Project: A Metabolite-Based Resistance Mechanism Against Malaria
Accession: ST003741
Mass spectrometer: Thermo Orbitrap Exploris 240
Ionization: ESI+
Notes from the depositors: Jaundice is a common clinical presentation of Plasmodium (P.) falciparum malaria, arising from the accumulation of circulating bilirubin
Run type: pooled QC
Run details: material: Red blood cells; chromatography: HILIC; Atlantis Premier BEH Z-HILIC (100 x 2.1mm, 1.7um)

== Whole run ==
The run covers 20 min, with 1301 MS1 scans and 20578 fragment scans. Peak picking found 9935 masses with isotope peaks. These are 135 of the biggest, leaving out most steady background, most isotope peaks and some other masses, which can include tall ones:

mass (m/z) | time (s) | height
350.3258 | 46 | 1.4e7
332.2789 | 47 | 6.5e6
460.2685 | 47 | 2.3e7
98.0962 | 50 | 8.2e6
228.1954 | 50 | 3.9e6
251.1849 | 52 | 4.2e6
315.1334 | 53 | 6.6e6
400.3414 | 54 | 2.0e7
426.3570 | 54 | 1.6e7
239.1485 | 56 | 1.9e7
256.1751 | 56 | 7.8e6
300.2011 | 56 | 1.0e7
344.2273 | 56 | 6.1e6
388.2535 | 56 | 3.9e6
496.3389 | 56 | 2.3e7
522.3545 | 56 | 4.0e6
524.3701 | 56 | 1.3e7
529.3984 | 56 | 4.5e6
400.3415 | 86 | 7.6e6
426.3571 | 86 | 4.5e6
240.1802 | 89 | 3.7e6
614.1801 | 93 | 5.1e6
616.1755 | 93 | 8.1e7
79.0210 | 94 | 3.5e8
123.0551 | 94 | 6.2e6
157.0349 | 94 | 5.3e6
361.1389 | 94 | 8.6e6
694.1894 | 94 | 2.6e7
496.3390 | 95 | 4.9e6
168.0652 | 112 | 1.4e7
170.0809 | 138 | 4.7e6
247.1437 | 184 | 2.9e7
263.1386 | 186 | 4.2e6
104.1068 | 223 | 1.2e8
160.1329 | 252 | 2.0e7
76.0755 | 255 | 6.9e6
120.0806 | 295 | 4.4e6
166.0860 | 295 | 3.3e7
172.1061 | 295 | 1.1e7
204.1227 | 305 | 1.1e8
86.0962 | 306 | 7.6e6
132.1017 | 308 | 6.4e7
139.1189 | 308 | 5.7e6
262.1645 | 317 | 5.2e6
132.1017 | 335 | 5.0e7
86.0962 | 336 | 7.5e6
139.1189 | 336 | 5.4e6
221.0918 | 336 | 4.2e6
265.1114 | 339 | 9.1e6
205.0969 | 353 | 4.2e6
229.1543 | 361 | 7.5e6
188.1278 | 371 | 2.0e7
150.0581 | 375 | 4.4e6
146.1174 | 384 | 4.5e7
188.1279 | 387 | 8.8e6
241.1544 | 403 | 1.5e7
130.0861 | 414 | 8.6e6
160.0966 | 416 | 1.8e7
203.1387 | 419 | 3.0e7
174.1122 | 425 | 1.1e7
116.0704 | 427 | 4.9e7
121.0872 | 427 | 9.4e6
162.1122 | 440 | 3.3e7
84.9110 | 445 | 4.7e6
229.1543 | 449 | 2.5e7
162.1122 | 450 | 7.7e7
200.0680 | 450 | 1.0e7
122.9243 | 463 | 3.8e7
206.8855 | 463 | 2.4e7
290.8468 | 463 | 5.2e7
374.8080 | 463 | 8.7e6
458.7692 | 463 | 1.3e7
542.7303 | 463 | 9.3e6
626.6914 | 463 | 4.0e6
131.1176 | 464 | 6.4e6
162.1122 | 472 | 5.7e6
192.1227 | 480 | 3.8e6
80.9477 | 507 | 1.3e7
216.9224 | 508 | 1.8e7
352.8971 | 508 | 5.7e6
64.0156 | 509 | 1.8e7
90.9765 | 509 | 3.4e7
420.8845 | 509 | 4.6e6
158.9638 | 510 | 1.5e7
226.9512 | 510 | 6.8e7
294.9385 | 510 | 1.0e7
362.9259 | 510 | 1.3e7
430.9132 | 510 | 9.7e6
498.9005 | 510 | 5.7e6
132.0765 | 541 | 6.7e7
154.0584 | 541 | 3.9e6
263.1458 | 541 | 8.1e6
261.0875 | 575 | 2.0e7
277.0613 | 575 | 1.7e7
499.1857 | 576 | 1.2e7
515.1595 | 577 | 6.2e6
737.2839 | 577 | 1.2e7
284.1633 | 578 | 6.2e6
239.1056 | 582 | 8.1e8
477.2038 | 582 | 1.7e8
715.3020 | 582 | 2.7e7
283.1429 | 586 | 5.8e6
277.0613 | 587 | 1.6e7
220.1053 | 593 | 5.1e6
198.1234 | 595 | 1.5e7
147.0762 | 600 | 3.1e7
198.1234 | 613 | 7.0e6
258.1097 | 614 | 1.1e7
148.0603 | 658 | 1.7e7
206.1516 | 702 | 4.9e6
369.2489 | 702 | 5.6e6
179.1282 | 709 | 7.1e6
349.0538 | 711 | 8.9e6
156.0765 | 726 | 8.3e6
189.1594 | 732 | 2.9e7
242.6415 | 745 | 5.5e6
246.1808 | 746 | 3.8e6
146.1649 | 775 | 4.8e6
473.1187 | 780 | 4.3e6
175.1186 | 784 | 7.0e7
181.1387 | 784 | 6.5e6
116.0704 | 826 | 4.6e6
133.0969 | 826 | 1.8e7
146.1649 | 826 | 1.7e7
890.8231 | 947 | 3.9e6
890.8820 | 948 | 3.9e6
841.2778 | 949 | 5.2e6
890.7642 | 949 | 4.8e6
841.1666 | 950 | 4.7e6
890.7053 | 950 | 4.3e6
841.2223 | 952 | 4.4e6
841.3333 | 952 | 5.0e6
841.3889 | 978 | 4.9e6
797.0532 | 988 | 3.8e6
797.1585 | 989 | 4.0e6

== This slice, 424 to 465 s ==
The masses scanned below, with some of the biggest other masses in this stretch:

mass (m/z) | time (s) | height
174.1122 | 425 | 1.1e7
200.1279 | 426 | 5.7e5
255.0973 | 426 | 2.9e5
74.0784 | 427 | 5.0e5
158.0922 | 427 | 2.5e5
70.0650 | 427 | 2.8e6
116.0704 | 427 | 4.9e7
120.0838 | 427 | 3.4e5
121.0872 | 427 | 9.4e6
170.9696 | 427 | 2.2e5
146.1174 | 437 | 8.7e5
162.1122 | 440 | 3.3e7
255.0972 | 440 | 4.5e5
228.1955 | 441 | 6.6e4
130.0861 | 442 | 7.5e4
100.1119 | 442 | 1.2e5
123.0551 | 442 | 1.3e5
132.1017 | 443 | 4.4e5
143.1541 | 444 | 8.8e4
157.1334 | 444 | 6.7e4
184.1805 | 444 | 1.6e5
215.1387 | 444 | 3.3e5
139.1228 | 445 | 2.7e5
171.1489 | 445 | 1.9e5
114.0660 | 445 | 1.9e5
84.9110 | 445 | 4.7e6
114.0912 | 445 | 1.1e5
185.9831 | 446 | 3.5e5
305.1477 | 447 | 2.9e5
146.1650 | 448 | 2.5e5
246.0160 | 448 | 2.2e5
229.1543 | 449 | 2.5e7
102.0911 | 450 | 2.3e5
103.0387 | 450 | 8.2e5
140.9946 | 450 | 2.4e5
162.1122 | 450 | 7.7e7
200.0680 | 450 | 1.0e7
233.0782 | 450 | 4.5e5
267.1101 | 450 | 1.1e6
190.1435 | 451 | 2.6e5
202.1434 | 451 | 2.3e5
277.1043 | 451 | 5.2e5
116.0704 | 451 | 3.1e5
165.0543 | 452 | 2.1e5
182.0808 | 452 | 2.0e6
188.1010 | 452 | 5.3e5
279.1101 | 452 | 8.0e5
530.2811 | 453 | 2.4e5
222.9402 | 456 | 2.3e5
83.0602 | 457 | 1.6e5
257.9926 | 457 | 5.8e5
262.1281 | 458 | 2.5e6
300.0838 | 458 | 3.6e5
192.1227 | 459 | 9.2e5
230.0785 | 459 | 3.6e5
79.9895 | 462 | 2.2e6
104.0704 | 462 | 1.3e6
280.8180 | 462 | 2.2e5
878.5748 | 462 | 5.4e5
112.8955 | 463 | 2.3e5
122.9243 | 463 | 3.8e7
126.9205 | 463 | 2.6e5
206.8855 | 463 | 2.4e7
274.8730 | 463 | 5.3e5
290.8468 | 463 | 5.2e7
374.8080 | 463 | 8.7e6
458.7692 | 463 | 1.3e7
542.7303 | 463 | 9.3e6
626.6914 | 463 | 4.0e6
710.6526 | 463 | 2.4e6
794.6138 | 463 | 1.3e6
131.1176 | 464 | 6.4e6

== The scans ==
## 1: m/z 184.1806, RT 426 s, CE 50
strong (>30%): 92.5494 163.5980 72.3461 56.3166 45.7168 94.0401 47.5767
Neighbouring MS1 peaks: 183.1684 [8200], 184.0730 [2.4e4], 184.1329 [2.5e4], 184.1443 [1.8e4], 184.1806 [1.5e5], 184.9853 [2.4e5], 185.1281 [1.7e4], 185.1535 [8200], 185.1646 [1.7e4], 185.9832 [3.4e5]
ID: Composition C10H22N3+; not identified further. This scan alone may not settle the call. Some main peaks are unassigned, so the spectrum may be mixed.

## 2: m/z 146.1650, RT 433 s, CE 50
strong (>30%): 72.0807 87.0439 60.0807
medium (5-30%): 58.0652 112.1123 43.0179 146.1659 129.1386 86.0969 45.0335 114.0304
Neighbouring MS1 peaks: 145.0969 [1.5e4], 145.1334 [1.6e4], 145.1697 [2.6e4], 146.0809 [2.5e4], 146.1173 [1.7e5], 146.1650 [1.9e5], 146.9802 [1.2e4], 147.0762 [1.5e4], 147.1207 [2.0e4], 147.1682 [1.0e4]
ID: [M+H]+ of C7H19N3, probably spermidine, NCCCCNCCCN. (p = 0.74) The spectrum may be mixed.
Possible structures for C7H19N3 [M+H]+ (probability):
  spermidine, NCCCCNCCCN 0.74
  none of these 0.26
Peak assignments:
  58.0652: C3H8N+ (C4H12N2 lost)
  60.0807: C3H10N+ (C4H10N2 lost)
  72.0807: C4H10N+ (piece *CCCCN)
  86.0969: C5H12N+ (C2H8N2 lost)
  129.1386: C7H17N2+ (NH3 lost)
  146.1659: C7H20N3+ precursor

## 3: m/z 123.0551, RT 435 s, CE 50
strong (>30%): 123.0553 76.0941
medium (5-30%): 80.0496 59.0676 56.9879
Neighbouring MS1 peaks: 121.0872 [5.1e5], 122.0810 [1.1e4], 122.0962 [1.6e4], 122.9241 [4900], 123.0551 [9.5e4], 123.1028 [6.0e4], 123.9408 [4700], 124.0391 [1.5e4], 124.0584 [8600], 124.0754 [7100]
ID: Ion formula probably C6H7N2O+. May be an in-source fragment.

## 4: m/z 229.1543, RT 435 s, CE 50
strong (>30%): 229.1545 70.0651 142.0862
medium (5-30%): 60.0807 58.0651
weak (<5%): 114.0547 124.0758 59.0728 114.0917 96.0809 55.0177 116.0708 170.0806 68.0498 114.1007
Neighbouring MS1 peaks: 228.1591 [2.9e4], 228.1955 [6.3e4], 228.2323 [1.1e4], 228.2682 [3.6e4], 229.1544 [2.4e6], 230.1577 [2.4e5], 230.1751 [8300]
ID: Tentatively Tmap, CC(C(=O)N1CCCC1C(=O)[O-])[N+](C)(C)C (C11H21N2O3, [M]+). (p = 0.70). Likely class: Carboxylic acids and derivatives.
Possible structures for C11H20N2O3 [M]+ (probability):
  Tmap, CC(C(=O)N1CCCC1C(=O)[O-])[N+](C)(C)C 0.70
  none of these 0.30
Peak assignments:
  58.0651: C3H8N+
  60.0807: C3H10N+
  70.0651: C4H8N+
  96.0809: C6H10N+
  114.0547: C5H8NO2+
  114.0917: C6H12NO+
  124.0758: C7H10NO+
  142.0862: C7H12NO2+ (C4H9NO lost)
  229.1545: C11H21N2O3+ precursor

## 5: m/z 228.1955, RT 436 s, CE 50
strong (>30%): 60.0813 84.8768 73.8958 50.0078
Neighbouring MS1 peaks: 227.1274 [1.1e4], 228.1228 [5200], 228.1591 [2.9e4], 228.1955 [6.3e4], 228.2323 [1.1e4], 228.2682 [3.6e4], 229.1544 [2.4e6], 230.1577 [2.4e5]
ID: Composition C13H26NO2+; not identified further. The spectrum may be mixed.

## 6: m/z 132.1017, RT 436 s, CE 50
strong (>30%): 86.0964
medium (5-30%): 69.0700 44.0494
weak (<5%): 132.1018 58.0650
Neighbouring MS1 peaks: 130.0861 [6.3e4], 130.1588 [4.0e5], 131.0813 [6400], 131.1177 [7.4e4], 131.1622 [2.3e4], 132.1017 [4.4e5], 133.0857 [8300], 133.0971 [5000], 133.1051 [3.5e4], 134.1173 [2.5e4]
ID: [M+H]+ of C6H13NO2; probably Leucine, CC(C)CC(N)C(=O)O or a near isomer. (p = 0.82). Likely class: Carboxylic acids and derivatives.
Peak assignments:
  44.0494: C2H6N+ (C4H8O2 lost)
  69.0700: C5H9+ (CH5NO2 lost)
  86.0964: C5H12N+ (CH2O2 lost)
  132.1018: C6H14NO2+ precursor

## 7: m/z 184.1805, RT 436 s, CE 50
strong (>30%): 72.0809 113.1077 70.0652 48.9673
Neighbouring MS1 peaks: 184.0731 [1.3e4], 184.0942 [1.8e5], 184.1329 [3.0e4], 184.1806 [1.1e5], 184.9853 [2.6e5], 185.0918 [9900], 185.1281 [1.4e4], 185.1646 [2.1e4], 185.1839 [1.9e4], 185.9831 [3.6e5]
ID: C10H22N3+; most likely C10H21N3 as [M+H]+. No structure assigned. (p = 0.84) The spectrum may be mixed.
Possible structures for C10H21N3 [M+H]+ (probability):
  CN(C)CCN(C)C1C=CNCC1 (in silico) 0.10
  3-(4-cyclopropylpiperazin-1-yl)propan-1-amine, NCCCN1CCN(C2CC2)CC1 0.04
  none of these 0.86
Peak assignments:
  70.0652: C4H8N+
  72.0809: C4H10N+
  113.1077: C6H13N2+ (C4H9N lost)

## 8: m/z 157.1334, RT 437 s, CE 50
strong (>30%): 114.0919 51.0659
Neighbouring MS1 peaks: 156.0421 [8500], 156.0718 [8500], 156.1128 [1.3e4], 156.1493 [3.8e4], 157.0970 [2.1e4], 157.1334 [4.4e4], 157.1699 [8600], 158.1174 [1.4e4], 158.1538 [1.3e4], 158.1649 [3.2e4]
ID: Composition C8H17N2O+; not identified further. This scan alone may not settle the call. (p = 0.98).
Peak assignments:
  114.0919: C6H12NO+ (C2H5N lost)

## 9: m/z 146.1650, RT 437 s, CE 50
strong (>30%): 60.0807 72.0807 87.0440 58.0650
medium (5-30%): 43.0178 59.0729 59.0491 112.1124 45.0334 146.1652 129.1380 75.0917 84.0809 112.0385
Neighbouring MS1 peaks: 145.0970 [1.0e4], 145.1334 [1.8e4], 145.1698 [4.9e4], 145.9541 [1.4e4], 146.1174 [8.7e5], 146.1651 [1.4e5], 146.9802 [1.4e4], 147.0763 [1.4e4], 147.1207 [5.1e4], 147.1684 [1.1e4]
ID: [M+H]+ of C7H19N3, probably spermidine, NCCCCNCCCN. (p = 0.73) Likely class: Organonitrogen compounds. The spectrum may be mixed.
Possible structures for C7H19N3 [M+H]+ (probability):
  spermidine, NCCCCNCCCN 0.73
  none of these 0.27
Peak assignments:
  58.0650: C3H8N+ (C4H12N2 lost)
  60.0807: C3H10N+ (C4H10N2 lost)
  72.0807: C4H10N+ (piece *CCCCN)
  75.0917: C3H11N2+ (C4H9N lost)
  129.1380: C7H17N2+ (NH3 lost)
  146.1652: C7H20N3+ precursor

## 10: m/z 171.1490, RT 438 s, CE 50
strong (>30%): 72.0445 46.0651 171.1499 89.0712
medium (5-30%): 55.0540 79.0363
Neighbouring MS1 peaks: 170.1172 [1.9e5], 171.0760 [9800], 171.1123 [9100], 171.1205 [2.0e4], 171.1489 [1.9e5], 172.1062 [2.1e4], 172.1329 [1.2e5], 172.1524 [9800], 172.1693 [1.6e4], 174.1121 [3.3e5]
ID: C9H19N2O+; most likely C9H18N2O as [M+H]+. No structure assigned. (p = 0.99). Likely class: Organic carbonic acids and derivatives.
Possible structures for C9H18N2O [M+H]+ (probability):
  3-Cyclohexyl-1,1-dimethylurea, CN(C)C(=O)NC1CCCCC1 0.31
  none of these 0.69
Peak assignments:
  46.0651: C2H8N+
  55.0540: C4H7+
  72.0445: C3H6NO+ (C6H13N lost)
  89.0712: C3H9N2O+ (C6H10 lost)
  171.1499: C9H19N2O+ precursor

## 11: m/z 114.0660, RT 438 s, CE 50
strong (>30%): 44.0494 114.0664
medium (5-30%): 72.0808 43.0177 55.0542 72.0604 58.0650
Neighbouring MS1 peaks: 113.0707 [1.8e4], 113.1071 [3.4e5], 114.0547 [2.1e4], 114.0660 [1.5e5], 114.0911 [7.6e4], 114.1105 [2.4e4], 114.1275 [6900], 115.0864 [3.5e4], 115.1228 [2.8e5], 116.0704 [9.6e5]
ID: [M+H]+ of C4H7N3O, probably Creatinine, CN1CC(=O)NC1=N. (p = 0.86). Likely class: Carboxylic acids and derivatives.
Possible structures for C4H7N3O [M+H]+ (probability):
  Creatinine, CN1CC(=O)NC1=N 0.86
  none of these 0.14
Peak assignments:
  43.0177: C2H3O+ (C2H5N3 lost)
  44.0494: C2H6N+ (C2H2N2O lost)
  58.0650: C3H8N+ (CN2O lost)
  114.0664: C4H8N3O+ precursor

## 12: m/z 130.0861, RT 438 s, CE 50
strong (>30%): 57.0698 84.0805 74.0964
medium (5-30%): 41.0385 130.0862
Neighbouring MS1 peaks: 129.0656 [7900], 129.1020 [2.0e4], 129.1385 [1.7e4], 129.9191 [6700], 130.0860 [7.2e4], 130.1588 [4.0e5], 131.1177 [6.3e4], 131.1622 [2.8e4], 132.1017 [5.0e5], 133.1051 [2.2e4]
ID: C6H12NO2+; most likely C6H11NO2 as [M+H]+. No structure assigned. (p = 0.96).
Possible structures for C6H11NO2 [M+H]+ (probability):
  Pipecolic acid, O=C(O)C1CCCCN1 0.21
  2-imino-4-methylpentanoic acid, CC(C)CC(=N)C(=O)O 0.03
  none of these 0.76
Peak assignments:
  41.0385: C3H5+ (C3H7NO2 lost)
  57.0698: C4H9+ (C2H3NO2 lost)
  74.0964: C4H12N+ (C2O2 lost)
  84.0805: C5H10N+ (CH2O2 lost)
  130.0862: C6H12NO2+ precursor

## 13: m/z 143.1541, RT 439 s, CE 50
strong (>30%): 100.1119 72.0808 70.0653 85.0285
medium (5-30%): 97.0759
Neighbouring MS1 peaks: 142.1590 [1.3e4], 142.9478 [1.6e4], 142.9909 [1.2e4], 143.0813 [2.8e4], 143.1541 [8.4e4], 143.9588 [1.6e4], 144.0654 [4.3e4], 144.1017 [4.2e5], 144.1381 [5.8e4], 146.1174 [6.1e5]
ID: Composition C8H19N2+; not identified further. (p = 0.99).
Peak assignments:
  70.0653: C4H8N+ (C4H11N lost)
  72.0808: C4H10N+ (C4H9N lost)
  100.1119: C6H14N+ (C2H5N lost)

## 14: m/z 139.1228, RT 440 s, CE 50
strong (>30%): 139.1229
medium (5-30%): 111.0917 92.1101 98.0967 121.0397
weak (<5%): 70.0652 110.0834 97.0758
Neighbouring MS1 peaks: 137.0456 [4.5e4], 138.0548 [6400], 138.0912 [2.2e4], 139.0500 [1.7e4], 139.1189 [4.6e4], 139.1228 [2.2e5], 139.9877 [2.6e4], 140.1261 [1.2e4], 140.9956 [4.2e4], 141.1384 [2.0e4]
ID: Composition C8H15N2+; not identified further. (p = 0.99).
Peak assignments:
  70.0652: C4H8N+ (C4H7N lost)
  97.0758: C5H9N2+ (C3H6 lost)
  98.0967: C6H12N+ (C2H3N lost)
  111.0917: C6H11N2+ (C2H4 lost)
  139.1229: C8H15N2+ precursor

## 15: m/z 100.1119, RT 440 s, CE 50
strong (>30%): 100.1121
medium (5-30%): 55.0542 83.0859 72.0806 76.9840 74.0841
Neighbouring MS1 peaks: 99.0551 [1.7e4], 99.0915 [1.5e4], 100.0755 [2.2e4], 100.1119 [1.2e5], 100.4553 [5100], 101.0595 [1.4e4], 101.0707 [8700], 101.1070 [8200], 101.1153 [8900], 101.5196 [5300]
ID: C6H14N+; most likely C6H13N as [M+H]+. No structure assigned. (p = 0.91).
Possible structures for C6H13N [M+H]+ (probability):
  Cyclohexylamine, NC1CCCCC1 0.22
  2-ethyl-3-methylcyclopropan-1-amine, CCC1C(C)C1N 0.11
  2,3-dimethylcyclobutan-1-amine, CC1CC(N)C1C 0.04
  none of these 0.63
Peak assignments:
  55.0542: C4H7+ (C2H7N lost)
  72.0806: C4H10N+ (C2H4 lost)
  83.0859: C6H11+ (NH3 lost)
  100.1121: C6H14N+ precursor

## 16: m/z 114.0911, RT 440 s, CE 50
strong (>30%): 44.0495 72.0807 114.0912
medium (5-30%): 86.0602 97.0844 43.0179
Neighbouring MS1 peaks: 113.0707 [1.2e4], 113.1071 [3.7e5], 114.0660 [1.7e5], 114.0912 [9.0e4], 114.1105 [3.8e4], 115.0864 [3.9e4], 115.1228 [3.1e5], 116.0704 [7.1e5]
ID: C6H12NO+; most likely C6H11NO as [M+H]+. No structure assigned. (p = 0.92).
Peak assignments:
  43.0179: C2H3O+ (C4H9N lost)
  44.0495: C2H6N+ (C4H6O lost)
  72.0807: C4H10N+ (C2H2O lost)
  86.0602: C4H8NO+ (C2H4 lost)
  114.0912: C6H12NO+ precursor

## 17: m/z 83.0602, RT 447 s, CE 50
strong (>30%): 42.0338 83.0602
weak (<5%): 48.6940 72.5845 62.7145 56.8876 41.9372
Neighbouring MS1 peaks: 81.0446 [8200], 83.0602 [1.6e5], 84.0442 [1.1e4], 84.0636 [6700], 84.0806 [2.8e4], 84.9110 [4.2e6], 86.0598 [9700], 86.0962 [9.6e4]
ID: Composition C4H7N2+; not identified further. This scan alone may not settle the call. (p = 0.98).
Peak assignments:
  42.0338: C2H4N+ (C2H3N lost)
  83.0602: C4H7N2+ precursor

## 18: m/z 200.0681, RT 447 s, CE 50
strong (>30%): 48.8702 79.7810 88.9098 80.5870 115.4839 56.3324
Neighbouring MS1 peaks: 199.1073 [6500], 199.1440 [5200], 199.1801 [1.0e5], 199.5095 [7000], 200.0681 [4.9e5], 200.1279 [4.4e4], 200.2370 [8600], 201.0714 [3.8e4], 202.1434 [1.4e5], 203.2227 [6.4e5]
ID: Composition C7H15KNO3+; not identified further. This ion alone may not settle the call. Some main peaks are unassigned, so the spectrum may be mixed.

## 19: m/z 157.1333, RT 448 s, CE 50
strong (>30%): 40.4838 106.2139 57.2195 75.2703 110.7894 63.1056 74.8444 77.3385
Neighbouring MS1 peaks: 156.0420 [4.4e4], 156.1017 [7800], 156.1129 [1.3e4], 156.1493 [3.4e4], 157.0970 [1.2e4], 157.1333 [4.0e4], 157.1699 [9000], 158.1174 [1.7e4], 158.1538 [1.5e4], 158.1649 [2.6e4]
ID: Ion formula probably C8H17N2O+. This scan alone may not settle the call. Some main peaks are unassigned, so the spectrum may be mixed.

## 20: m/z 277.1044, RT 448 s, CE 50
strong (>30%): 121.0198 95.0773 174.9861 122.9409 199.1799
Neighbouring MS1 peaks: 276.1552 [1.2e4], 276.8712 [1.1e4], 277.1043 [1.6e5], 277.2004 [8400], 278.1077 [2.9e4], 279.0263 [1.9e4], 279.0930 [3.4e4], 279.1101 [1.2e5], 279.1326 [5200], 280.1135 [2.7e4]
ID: Ion formula probably C10H22KO6+. This ion alone may not settle the call. Some main peaks are unassigned, so the spectrum may be mixed.

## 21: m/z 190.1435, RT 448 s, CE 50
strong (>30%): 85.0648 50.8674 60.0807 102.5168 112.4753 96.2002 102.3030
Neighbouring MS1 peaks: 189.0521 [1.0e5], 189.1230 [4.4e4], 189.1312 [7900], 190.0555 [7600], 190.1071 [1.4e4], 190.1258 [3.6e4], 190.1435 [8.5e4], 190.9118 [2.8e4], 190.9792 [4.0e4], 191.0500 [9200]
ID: Composition C9H20NO3+; not identified further. Some main peaks are unassigned, so the spectrum may be mixed.

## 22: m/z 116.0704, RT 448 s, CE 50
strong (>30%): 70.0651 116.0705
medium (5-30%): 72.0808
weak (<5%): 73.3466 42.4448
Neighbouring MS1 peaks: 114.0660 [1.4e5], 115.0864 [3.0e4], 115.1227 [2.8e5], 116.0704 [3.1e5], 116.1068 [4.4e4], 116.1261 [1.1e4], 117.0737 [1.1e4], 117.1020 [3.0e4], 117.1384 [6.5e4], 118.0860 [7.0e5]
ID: C5H9NO2, seen as [M+H]+; assigned to Proline, O=C(O)C1CCCN1. (p = 0.96). Likely class: Carboxylic acids and derivatives.
Possible structures for C5H9NO2 [M+H]+ (probability):
  Proline, O=C(O)C1CCCN1 0.96
  none of these 0.04
Peak assignments:
  70.0651: C4H8N+ pyrrolinium (proline/pyrrolidine immonium)
  72.0808: C4H10N+ (CO2 lost)
  116.0705: C5H10NO2+ precursor

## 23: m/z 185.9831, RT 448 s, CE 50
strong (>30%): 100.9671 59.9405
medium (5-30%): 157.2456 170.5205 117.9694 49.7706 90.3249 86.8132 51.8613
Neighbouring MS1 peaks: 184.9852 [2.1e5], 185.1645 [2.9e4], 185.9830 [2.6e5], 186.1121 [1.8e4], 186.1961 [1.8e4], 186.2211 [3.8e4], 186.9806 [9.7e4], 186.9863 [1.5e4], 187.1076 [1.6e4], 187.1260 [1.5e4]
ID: Reads as inorganic or metal-containing ion. (p = 0.80)

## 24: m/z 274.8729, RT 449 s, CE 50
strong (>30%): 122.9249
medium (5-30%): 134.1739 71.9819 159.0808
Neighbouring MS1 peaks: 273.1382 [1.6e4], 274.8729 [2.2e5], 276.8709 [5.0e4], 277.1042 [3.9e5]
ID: Reads as inorganic or metal-containing ion. (p = 0.65)

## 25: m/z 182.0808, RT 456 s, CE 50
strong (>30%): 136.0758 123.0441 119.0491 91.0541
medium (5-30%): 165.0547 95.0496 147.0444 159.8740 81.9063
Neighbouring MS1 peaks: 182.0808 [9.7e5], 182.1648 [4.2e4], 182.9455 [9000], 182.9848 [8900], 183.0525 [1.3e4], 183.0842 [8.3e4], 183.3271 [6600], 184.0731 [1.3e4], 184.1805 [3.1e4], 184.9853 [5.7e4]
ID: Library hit: Tyrosine; C9H11NO3; [M+H]+; NC(Cc1ccc(O)cc1)C(=O)O. Belongs to Carboxylic acids and derivatives.
Peak assignments:
  91.0541: C7H7+ (C2H5NO3 lost)
  95.0496: C6H7O+ (C3H5NO2 lost)
  119.0491: C8H7O+ (CH5NO2 lost)
  123.0441: C7H7O2+ (C2H5NO lost)
  136.0758: C8H10NO+ (CH2O2 lost)
  147.0444: C9H7O2+ (H2O + NH3 lost)
  165.0547: C9H9O3+ (NH3 lost)

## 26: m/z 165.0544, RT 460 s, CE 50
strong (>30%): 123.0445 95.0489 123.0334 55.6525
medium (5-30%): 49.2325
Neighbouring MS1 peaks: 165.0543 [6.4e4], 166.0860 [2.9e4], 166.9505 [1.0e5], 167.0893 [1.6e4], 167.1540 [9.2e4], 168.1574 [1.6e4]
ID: Comes out with scan 25, and together they fit one molecule, C9H11NO3, as [M+H]+ there and [M+H-NH3]+ here. So this ion is probably C9H9O3+.
Peak assignments:
  95.0489: C6H7O+ (C3H2O2 lost)
  123.0445: C7H7O2+ (C2H2O lost)

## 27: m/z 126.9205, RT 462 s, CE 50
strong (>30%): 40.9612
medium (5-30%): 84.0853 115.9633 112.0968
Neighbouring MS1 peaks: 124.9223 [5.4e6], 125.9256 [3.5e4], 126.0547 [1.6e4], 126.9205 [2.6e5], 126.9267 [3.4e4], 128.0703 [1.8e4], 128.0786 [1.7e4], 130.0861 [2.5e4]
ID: Reads as inorganic or metal-containing ion. (p = 0.65)

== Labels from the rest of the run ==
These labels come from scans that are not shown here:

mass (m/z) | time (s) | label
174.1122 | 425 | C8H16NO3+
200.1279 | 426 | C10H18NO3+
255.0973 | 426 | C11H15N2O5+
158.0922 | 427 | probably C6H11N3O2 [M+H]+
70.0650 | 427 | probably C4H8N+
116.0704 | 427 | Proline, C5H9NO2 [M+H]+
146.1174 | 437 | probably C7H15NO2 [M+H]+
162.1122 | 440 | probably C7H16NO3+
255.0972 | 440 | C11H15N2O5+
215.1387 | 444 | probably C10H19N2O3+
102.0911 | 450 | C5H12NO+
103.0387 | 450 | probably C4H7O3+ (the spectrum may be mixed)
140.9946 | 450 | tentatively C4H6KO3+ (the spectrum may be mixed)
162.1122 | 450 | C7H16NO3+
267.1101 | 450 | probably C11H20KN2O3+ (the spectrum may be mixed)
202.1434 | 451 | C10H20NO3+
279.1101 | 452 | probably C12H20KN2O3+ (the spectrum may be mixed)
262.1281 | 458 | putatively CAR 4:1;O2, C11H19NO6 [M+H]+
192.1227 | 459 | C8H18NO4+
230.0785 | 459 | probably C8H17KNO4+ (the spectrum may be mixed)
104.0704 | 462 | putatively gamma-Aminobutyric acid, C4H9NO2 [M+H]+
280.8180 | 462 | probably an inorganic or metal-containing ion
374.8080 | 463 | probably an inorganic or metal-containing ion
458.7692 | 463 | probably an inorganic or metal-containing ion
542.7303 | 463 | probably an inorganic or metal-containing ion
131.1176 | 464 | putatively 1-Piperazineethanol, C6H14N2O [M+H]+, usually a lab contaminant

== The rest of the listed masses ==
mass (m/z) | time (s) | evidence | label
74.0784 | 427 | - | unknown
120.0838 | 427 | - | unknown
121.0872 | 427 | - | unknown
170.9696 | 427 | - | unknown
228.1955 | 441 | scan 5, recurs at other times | probably C13H26NO2+ (the spectrum may be mixed) (perhaps background, or a peak's tail)
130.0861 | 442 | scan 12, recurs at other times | probably C6H11NO2 [M+H]+ (perhaps background, or a peak's tail)
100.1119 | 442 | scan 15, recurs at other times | probably C6H13N [M+H]+ (perhaps background, or a peak's tail)
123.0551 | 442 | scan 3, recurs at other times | tentatively C6H7N2O+ (perhaps background, or a peak's tail)
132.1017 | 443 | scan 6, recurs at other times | likely Leucine or an isomer, C6H13NO2 [M+H]+ (perhaps background, or a peak's tail)
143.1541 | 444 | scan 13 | C8H19N2+
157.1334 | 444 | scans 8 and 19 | probably C8H17N2O+
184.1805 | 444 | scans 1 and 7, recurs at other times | probably C10H21N3 [M+H]+ (the spectrum may be mixed) (perhaps background, or a peak's tail)
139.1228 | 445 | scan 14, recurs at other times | C8H15N2+ (perhaps background, or a peak's tail)
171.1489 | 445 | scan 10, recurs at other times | probably C9H18N2O [M+H]+ (perhaps background, or a peak's tail)
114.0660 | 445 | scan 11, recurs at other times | likely Creatinine, C4H7N3O [M+H]+ (perhaps background, or a peak's tail)
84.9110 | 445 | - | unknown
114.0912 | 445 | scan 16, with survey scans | probably an isotope peak of 112.0949, and not the ion that its scan alone suggests
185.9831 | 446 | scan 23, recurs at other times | probably an inorganic or metal-containing ion (perhaps background, or a peak's tail)
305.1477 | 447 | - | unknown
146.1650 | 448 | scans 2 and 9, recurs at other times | likely spermidine, C7H19N3 [M+H]+ (the spectrum may be mixed) (perhaps background, or a peak's tail)
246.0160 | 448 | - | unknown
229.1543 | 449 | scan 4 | tentatively Tmap, C11H21N2O3 [M]+
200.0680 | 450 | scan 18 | probably C7H15KNO3+ (the spectrum may be mixed)
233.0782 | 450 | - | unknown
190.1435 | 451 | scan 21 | probably C9H20NO3+ (the spectrum may be mixed)
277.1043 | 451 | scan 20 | tentatively C10H22KO6+ (the spectrum may be mixed)
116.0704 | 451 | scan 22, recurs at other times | Proline, C5H9NO2 [M+H]+ (perhaps background, or a peak's tail)
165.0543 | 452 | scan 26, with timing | probably [M+H-NH3]+ of the molecule that gives 182.0808 (putatively Tyrosine)
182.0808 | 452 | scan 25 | putatively Tyrosine, C9H11NO3 [M+H]+
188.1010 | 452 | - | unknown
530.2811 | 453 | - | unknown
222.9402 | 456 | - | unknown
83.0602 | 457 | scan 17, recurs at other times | probably C4H7N2+ (perhaps background, or a peak's tail)
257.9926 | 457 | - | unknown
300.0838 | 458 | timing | probably [M+K]+ of the molecule that gives 262.1281 (putatively CAR 4:1;O2)
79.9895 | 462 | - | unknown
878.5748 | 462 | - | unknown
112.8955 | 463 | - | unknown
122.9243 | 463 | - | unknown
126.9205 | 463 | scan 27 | probably an inorganic or metal-containing ion
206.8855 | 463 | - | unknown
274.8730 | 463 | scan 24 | probably an inorganic or metal-containing ion
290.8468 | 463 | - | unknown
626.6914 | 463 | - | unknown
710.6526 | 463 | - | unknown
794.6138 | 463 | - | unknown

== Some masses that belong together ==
- At 452 s, 2 masses probably come from one molecule, putatively Tyrosine (C9H11NO3): 182.0808 [M+H]+ and 165.0543 [M+H-NH3]+.
- At 458 s, 2 masses probably come from one molecule, putatively CAR 4:1;O2 (C11H19NO6): 262.1281 [M+H]+ and 300.0838 [M+K]+.